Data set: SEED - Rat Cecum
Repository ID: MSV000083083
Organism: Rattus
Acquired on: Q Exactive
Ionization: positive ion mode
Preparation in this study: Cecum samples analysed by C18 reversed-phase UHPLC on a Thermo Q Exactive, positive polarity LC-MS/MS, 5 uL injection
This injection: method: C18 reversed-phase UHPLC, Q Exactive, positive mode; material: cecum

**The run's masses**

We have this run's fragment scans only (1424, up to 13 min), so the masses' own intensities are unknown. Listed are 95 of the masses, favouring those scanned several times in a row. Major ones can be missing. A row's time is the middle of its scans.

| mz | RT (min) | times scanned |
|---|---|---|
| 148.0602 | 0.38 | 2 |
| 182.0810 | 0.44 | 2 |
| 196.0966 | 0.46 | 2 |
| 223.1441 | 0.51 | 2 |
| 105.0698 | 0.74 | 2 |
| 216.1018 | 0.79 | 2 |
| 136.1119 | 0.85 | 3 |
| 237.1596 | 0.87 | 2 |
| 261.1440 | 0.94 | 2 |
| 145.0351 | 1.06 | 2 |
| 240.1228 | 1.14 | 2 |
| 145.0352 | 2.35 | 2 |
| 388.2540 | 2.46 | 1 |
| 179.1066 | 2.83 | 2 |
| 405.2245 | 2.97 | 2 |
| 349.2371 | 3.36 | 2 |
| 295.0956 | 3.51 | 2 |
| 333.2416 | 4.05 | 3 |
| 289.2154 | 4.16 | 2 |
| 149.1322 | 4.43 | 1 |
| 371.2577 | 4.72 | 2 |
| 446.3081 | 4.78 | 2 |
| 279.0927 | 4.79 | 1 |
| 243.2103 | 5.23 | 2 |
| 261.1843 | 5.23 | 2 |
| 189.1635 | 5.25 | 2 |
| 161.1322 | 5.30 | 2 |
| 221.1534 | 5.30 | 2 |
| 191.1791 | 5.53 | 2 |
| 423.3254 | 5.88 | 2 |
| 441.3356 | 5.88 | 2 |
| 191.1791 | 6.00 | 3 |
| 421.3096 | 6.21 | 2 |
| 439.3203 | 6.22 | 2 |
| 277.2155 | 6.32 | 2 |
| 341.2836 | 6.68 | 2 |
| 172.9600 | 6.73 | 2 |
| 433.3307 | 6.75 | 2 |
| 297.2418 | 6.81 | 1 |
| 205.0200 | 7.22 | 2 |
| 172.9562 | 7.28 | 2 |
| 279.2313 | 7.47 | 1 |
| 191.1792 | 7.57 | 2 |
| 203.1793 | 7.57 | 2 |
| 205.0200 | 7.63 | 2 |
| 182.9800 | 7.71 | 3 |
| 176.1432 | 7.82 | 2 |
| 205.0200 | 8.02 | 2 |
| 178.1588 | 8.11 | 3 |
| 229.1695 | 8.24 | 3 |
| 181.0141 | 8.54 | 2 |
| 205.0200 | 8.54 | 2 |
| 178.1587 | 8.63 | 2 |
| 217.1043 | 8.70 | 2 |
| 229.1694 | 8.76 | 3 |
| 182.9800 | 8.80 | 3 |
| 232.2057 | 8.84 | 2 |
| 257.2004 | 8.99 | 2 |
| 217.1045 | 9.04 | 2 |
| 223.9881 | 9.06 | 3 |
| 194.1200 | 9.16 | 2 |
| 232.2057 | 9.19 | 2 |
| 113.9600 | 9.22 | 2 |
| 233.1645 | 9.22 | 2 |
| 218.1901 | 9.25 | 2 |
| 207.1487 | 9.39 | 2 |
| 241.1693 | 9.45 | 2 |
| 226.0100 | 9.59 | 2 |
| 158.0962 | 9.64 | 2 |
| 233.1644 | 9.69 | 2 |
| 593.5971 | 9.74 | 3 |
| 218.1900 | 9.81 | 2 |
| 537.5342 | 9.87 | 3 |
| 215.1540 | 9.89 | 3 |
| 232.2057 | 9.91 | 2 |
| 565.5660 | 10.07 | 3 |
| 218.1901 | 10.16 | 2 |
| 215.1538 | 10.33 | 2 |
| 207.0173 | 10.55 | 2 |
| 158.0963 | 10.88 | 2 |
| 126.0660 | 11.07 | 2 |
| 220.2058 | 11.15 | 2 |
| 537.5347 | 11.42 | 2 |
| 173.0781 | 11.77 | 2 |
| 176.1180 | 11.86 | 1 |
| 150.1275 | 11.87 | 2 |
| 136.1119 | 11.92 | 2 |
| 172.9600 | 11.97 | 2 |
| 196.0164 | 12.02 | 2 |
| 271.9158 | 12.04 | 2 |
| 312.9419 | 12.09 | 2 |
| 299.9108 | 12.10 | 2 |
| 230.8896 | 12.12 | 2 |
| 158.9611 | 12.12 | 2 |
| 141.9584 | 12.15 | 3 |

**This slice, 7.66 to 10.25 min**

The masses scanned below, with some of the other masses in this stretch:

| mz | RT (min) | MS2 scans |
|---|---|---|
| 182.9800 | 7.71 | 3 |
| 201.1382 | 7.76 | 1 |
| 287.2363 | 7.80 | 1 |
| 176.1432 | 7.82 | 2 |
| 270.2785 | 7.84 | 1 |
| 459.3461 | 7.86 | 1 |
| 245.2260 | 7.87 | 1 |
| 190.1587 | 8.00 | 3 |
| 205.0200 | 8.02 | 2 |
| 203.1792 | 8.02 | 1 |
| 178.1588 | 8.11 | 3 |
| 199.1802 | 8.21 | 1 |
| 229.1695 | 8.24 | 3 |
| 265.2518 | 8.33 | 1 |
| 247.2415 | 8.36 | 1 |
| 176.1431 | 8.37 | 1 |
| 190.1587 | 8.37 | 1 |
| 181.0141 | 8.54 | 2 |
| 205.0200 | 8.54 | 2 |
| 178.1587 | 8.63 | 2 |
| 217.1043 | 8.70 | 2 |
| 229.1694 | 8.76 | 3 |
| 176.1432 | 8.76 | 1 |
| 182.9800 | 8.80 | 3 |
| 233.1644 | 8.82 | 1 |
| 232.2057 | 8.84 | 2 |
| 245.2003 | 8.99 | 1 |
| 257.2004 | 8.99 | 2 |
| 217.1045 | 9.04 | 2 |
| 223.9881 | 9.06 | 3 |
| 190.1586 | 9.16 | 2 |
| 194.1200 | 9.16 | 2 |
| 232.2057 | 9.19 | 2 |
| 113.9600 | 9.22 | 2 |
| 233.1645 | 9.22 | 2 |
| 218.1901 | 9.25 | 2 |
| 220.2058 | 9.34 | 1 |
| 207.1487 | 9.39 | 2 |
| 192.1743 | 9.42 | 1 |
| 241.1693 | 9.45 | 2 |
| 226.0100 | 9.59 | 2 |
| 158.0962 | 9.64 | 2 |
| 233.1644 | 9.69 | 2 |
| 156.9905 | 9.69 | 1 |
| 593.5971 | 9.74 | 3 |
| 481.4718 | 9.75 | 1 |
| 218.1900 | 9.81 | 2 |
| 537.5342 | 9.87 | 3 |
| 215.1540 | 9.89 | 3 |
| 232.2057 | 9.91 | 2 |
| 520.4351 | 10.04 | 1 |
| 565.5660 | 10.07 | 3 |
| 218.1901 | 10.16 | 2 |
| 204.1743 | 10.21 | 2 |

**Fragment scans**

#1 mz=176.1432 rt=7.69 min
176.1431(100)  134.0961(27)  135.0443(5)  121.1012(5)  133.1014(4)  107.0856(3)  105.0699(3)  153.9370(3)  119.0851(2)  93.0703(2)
The ion is C12H18N+. Estimated probability 1.00.
Annotated peaks:
m/z 93.0703 C7H9+
m/z 105.0699 C8H9+
m/z 107.0856 C8H11+
m/z 119.0851 C9H11+
m/z 121.1012 C9H13+
m/z 133.1014 C10H13+
m/z 134.0961 C9H12N+
m/z 176.1431 C12H18N+ precursor

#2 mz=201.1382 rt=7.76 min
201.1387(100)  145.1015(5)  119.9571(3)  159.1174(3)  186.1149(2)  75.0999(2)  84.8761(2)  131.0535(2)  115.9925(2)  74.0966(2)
C13H17N2+; most likely C13H16N2 as [M+H]+. No structure assigned. Estimated probability 0.95.
Annotated peaks:
m/z 74.0966 C4H12N+
m/z 145.1015 C11H13+
m/z 159.1174 C12H15+
m/z 186.1149 C12H14N2+•
m/z 201.1387 C13H17N2+ precursor
Chance of each structure for C13H18N2O [M+H-H2O]+:
5-MeO-DMT, COc1ccc2[nH]cc(CCN(C)C)c2c1: 0.15
other: 0.85

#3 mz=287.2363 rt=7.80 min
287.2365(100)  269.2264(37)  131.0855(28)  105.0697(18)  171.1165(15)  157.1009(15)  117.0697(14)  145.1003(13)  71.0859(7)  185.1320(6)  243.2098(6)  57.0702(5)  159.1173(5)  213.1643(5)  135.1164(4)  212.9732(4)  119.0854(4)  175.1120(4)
The ion is C20H31O+. Estimated probability 1.00.
Annotated peaks:
m/z 57.0702 C4H9+
m/z 71.0859 C5H11+
m/z 105.0697 C8H9+
m/z 117.0697 C9H9+
m/z 119.0854 C9H11+
m/z 131.0855 C10H11+
m/z 135.1164 C10H15+
m/z 145.1003 C11H13+
m/z 157.1009 C12H13+
m/z 159.1173 C12H15+
m/z 171.1165 C13H15+
m/z 175.1120 C12H15O+
m/z 185.1320 C14H17+
m/z 213.1643 C16H21+
m/z 243.2098 C18H27+
m/z 269.2264 C20H29+
m/z 287.2365 C20H31O+ precursor

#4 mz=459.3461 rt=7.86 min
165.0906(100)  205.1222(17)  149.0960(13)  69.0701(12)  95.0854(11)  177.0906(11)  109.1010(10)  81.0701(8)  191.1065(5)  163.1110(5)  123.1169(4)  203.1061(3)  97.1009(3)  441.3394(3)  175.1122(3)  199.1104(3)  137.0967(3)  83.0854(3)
The ion is C29H47O4+. Estimated probability 1.00. Class: Prenol lipids.
Annotated peaks:
m/z 69.0701 C5H9+
m/z 81.0701 C6H9+
m/z 95.0854 C7H11+
m/z 109.1010 C8H13+
m/z 149.0960 C10H13O+
m/z 163.1110 C11H15O+
m/z 165.0906 C10H13O2+
m/z 177.0906 C11H13O2+
m/z 191.1065 C12H15O2+
m/z 205.1222 C13H17O2+

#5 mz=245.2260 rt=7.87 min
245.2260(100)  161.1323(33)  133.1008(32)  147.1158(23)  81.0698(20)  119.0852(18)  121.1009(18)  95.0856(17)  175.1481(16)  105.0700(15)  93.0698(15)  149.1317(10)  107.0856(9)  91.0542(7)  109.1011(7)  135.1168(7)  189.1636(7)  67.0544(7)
The ion is C18H29+. Estimated probability 1.00.
Annotated peaks:
m/z 67.0544 C5H7+
m/z 81.0698 C6H9+
m/z 91.0542 C7H7+
m/z 93.0698 C7H9+
m/z 95.0856 C7H11+
m/z 105.0700 C8H9+
m/z 107.0856 C8H11+
m/z 109.1011 C8H13+
m/z 119.0852 C9H11+
m/z 121.1009 C9H13+
m/z 133.1008 C10H13+
m/z 135.1168 C10H15+
m/z 147.1158 C11H15+
m/z 149.1317 C11H17+
m/z 161.1323 C12H17+
m/z 175.1481 C13H19+
m/z 189.1636 C14H21+
m/z 245.2260 C18H29+ precursor
Chance of each structure for C18H30O [M+H-H2O]+:
octadeca-7,9,12,15-tetraen-6-ol, CCC=CCC=CCC=CC=CC(O)CCCCC: 0.36
octadeca-3,6,10,12-tetraen-9-ol, CCC=CCC=CCC(O)C=CC=CCCCCC: 0.06
octadeca-4,6,9,12-tetraen-3-ol, CCCCCC=CCC=CCC=CC=CC(O)CC: 0.04
other: 0.54

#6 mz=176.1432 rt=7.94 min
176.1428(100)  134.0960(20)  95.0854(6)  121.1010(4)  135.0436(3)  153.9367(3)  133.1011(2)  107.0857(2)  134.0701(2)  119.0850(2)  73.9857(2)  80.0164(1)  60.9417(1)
The ion is C12H18N+. Estimated probability 0.99.
Annotated peaks:
m/z 95.0854 C7H11+
m/z 107.0857 C8H11+
m/z 119.0850 C9H11+
m/z 121.1010 C9H13+
m/z 133.1011 C10H13+
m/z 134.0960 C9H12N+
m/z 176.1428 C12H18N+ precursor

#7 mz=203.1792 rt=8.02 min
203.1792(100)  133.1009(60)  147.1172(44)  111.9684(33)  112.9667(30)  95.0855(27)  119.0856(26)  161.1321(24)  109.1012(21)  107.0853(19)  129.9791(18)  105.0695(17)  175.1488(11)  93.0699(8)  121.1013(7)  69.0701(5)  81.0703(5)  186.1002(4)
The ion is C15H23+. Estimated probability 1.00.
Annotated peaks:
m/z 69.0701 C5H9+
m/z 81.0703 C6H9+
m/z 93.0699 C7H9+
m/z 95.0855 C7H11+
m/z 105.0695 C8H9+
m/z 107.0853 C8H11+
m/z 109.1012 C8H13+
m/z 119.0856 C9H11+
m/z 121.1013 C9H13+
m/z 133.1009 C10H13+
m/z 147.1172 C11H15+
m/z 161.1321 C12H17+
m/z 175.1488 C13H19+
m/z 203.1792 C15H23+ precursor

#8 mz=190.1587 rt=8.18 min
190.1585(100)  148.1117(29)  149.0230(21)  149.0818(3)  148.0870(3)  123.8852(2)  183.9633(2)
The ion is C13H20N+. Estimated probability 1.00.
Annotated peaks:
m/z 148.1117 C10H14N+
m/z 190.1585 C13H20N+ precursor
Chance of each structure for C13H19N [M+H]+:
3,3-dimethyl-6-propan-2-yl-1,2-dihydroindole, CC(C)c1ccc2c(c1)NCC2(C)C: 0.04
2-methyl-8-propan-2-yl-1,2,3,4-tetrahydroquinoline, CC1CCc2cccc(C(C)C)c2N1: 0.04
3,3-dimethyl-7-propan-2-yl-1,2-dihydroindole, CC(C)c1cccc2c1NCC2(C)C: 0.04
other: 0.88

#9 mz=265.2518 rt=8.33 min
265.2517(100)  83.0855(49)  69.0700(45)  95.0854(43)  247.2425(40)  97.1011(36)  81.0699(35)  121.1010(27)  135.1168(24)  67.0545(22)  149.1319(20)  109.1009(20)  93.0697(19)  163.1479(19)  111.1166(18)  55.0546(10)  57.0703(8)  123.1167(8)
C18H34O2, seen as [M+H-H2O]+: FA 18:1. The chain is known only by its carbons and double bonds. Belongs to fatty acid.
Annotated peaks:
m/z 55.0546 C4H7+
m/z 57.0703 C4H9+
m/z 67.0545 C5H7+
m/z 69.0700 C5H9+
m/z 81.0699 C6H9+
m/z 83.0855 C6H11+
m/z 93.0697 C7H9+
m/z 95.0854 C7H11+
m/z 97.1011 C7H13+
m/z 109.1009 C8H13+
m/z 111.1166 C8H15+
m/z 121.1010 C9H13+
m/z 123.1167 C9H15+
m/z 135.1168 C10H15+
m/z 149.1319 C11H17+
m/z 163.1479 C12H19+
m/z 247.2425 C18H31+
m/z 265.2517 C18H33O+ precursor

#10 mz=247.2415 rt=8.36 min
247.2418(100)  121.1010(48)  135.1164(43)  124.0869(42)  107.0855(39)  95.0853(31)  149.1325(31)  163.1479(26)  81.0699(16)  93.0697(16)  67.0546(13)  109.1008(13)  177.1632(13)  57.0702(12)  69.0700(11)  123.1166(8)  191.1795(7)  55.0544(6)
Elutes with scan 9, and the two masses fit one molecule, C18H34O2, as [M+H-H2O]+ there and [M+H-2H2O]+ here. That would make the ion C18H31+.
Annotated peaks:
m/z 55.0544 C4H7+
m/z 57.0702 C4H9+
m/z 67.0546 C5H7+
m/z 69.0700 C5H9+
m/z 81.0699 C6H9+
m/z 93.0697 C7H9+
m/z 95.0853 C7H11+
m/z 107.0855 C8H11+
m/z 109.1008 C8H13+
m/z 121.1010 C9H13+
m/z 123.1166 C9H15+
m/z 135.1164 C10H15+
m/z 149.1325 C11H17+
m/z 163.1479 C12H19+
m/z 177.1632 C13H21+
m/z 191.1795 C14H23+
m/z 247.2418 C18H31+ precursor

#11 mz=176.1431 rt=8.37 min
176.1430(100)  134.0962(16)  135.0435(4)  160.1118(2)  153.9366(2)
The ion is C12H18N+. Estimated probability 0.99.
Annotated peaks:
m/z 134.0962 C9H12N+
m/z 160.1118 C11H14N+
m/z 176.1430 C12H18N+ precursor

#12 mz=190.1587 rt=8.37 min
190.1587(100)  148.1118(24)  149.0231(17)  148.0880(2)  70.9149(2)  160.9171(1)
The ion is C13H20N+. Estimated probability 1.00.
Annotated peaks:
m/z 148.1118 C10H14N+
m/z 190.1587 C13H20N+ precursor
Chance of each structure for C13H19N [M+H]+:
3,3-dimethyl-6-propan-2-yl-1,2-dihydroindole, CC(C)c1ccc2c(c1)NCC2(C)C: 0.04
2-methyl-8-propan-2-yl-1,2,3,4-tetrahydroquinoline, CC1CCc2cccc(C(C)C)c2N1: 0.04
3,3-dimethyl-7-propan-2-yl-1,2-dihydroindole, CC(C)c1cccc2c1NCC2(C)C: 0.04
other: 0.88

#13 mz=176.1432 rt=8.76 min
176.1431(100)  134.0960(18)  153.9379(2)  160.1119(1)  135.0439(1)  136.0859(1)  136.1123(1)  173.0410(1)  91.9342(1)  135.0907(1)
The ion is C12H18N+. Estimated probability 1.00.
Annotated peaks:
m/z 134.0960 C9H12N+
m/z 136.1123 C9H14N+
m/z 160.1119 C11H14N+
m/z 176.1431 C12H18N+ precursor

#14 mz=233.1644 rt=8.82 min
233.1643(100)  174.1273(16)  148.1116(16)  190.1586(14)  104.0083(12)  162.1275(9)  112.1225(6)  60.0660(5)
The ion is C14H21N2O+. Estimated probability 0.97.
Annotated peaks:
m/z 148.1116 C10H14N+
m/z 162.1275 C11H16N+
m/z 174.1273 C12H16N+
m/z 190.1586 C13H20N+
m/z 233.1643 C14H21N2O+ precursor

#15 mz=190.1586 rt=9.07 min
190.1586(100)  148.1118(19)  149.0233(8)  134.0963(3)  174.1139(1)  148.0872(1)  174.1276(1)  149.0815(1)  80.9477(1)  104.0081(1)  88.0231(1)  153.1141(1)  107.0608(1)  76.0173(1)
The ion is C13H20N+. Estimated probability 1.00.
Annotated peaks:
m/z 134.0963 C9H12N+
m/z 148.1118 C10H14N+
m/z 174.1276 C12H16N+
m/z 190.1586 C13H20N+ precursor

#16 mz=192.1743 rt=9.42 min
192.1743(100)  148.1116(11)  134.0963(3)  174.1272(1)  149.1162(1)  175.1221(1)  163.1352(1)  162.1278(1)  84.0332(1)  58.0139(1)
The ion is C13H22N+. Estimated probability 1.00.
Annotated peaks:
m/z 134.0963 C9H12N+
m/z 148.1116 C10H14N+
m/z 162.1278 C11H16N+
m/z 192.1743 C13H22N+ precursor

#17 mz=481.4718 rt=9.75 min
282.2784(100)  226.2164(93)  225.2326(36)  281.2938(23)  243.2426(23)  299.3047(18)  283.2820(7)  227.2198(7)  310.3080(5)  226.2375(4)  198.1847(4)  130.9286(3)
C30H61N2O2+; most likely C30H60N2O2 as [M+H]+. No structure assigned. Estimated probability 0.97.
Annotated peaks:
m/z 225.2326 C14H29N2+
m/z 226.2164 C14H28NO+
m/z 243.2426 C14H31N2O+
m/z 281.2938 C18H37N2+
m/z 282.2784 C18H36NO+
m/z 299.3047 C18H39N2O+
Chance of each structure for C30H60N2O2 [M+H]+:
CCCCCCCCCCCCCCCC(=O)NCCNC(=O)CCCCCCCCCCC (in silico): 0.18
other: 0.82

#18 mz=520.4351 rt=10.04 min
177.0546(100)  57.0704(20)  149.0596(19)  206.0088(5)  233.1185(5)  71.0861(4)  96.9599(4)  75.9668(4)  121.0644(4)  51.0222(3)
C32H58NO4+; most likely C32H54O4 as [M+NH4]+. No structure assigned. Estimated probability 0.99.
Annotated peaks:
m/z 57.0704 C4H9+
m/z 71.0861 C5H11+
m/z 149.0596 C9H9O2+
m/z 177.0546 C10H9O3+

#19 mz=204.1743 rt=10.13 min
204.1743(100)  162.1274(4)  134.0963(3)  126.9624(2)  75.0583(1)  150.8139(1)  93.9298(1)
The ion is C14H22N+. Estimated probability 0.93.
Annotated peaks:
m/z 134.0963 C9H12N+
m/z 162.1274 C11H16N+
m/z 204.1743 C14H22N+ precursor

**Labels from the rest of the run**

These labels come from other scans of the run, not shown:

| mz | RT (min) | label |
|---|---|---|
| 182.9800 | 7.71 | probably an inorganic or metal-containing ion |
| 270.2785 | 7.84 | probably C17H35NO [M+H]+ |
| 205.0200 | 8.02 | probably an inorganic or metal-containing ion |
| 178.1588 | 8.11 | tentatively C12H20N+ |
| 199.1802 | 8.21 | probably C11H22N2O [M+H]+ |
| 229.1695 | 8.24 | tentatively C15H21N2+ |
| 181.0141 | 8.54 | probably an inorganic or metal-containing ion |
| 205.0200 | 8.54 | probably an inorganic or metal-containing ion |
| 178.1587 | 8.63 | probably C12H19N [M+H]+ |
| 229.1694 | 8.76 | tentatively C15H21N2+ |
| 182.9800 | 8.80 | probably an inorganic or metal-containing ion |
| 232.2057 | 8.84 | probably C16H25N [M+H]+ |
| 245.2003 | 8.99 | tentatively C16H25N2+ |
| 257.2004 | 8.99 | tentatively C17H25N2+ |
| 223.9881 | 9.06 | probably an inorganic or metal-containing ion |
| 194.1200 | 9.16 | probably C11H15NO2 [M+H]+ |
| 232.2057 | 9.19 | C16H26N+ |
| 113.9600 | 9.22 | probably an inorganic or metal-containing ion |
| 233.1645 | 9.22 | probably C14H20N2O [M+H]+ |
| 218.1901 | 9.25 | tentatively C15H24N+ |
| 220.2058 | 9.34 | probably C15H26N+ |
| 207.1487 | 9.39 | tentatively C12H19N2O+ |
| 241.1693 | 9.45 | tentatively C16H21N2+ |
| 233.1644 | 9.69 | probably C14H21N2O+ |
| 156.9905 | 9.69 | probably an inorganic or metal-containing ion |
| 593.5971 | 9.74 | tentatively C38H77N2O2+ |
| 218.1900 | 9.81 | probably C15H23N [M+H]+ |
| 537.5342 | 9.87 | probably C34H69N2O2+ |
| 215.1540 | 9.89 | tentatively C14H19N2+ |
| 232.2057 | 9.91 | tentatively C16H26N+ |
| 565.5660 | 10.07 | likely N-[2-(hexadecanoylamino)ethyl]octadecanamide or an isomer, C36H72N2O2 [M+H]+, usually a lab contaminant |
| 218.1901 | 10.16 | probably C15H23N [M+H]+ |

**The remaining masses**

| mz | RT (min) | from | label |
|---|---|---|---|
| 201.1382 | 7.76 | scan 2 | probably C13H16N2 [M+H]+ |
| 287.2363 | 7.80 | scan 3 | C20H31O+ |
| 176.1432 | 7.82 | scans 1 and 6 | C12H18N+ |
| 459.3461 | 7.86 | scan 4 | C29H47O4+ |
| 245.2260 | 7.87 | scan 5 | C18H29+ |
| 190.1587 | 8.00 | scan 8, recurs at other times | C13H20N+ (perhaps background, or a peak's tail) |
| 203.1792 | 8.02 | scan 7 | C15H23+ |
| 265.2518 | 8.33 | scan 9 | putatively FA 18:1, C18H34O2 [M+H-H2O]+ |
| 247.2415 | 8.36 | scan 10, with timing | probably [M+H-2H2O]+ of the molecule that gives 265.2518 (putatively FA 18:1) |
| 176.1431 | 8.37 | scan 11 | C12H18N+ |
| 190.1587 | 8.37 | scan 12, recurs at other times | C13H20N+ (perhaps background, or a peak's tail) |
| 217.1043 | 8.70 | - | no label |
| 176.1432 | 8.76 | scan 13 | C12H18N+ |
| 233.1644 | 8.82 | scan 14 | C14H21N2O+ |
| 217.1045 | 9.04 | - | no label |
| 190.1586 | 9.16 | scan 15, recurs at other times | C13H20N+ (perhaps background, or a peak's tail) |
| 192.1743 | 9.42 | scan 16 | C13H22N+ |
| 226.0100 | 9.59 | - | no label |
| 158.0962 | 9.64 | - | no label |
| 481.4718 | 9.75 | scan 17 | probably C30H60N2O2 [M+H]+ |
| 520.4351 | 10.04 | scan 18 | probably C32H54O4 [M+NH4]+ |
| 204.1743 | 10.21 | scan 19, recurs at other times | C14H22N+ (perhaps background, or a peak's tail) |

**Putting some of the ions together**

- At 8.33 min, 2 masses probably come from one molecule, putatively FA 18:1 (C18H34O2): 265.2518 [M+H-H2O]+ and 247.2415 [M+H-2H2O]+.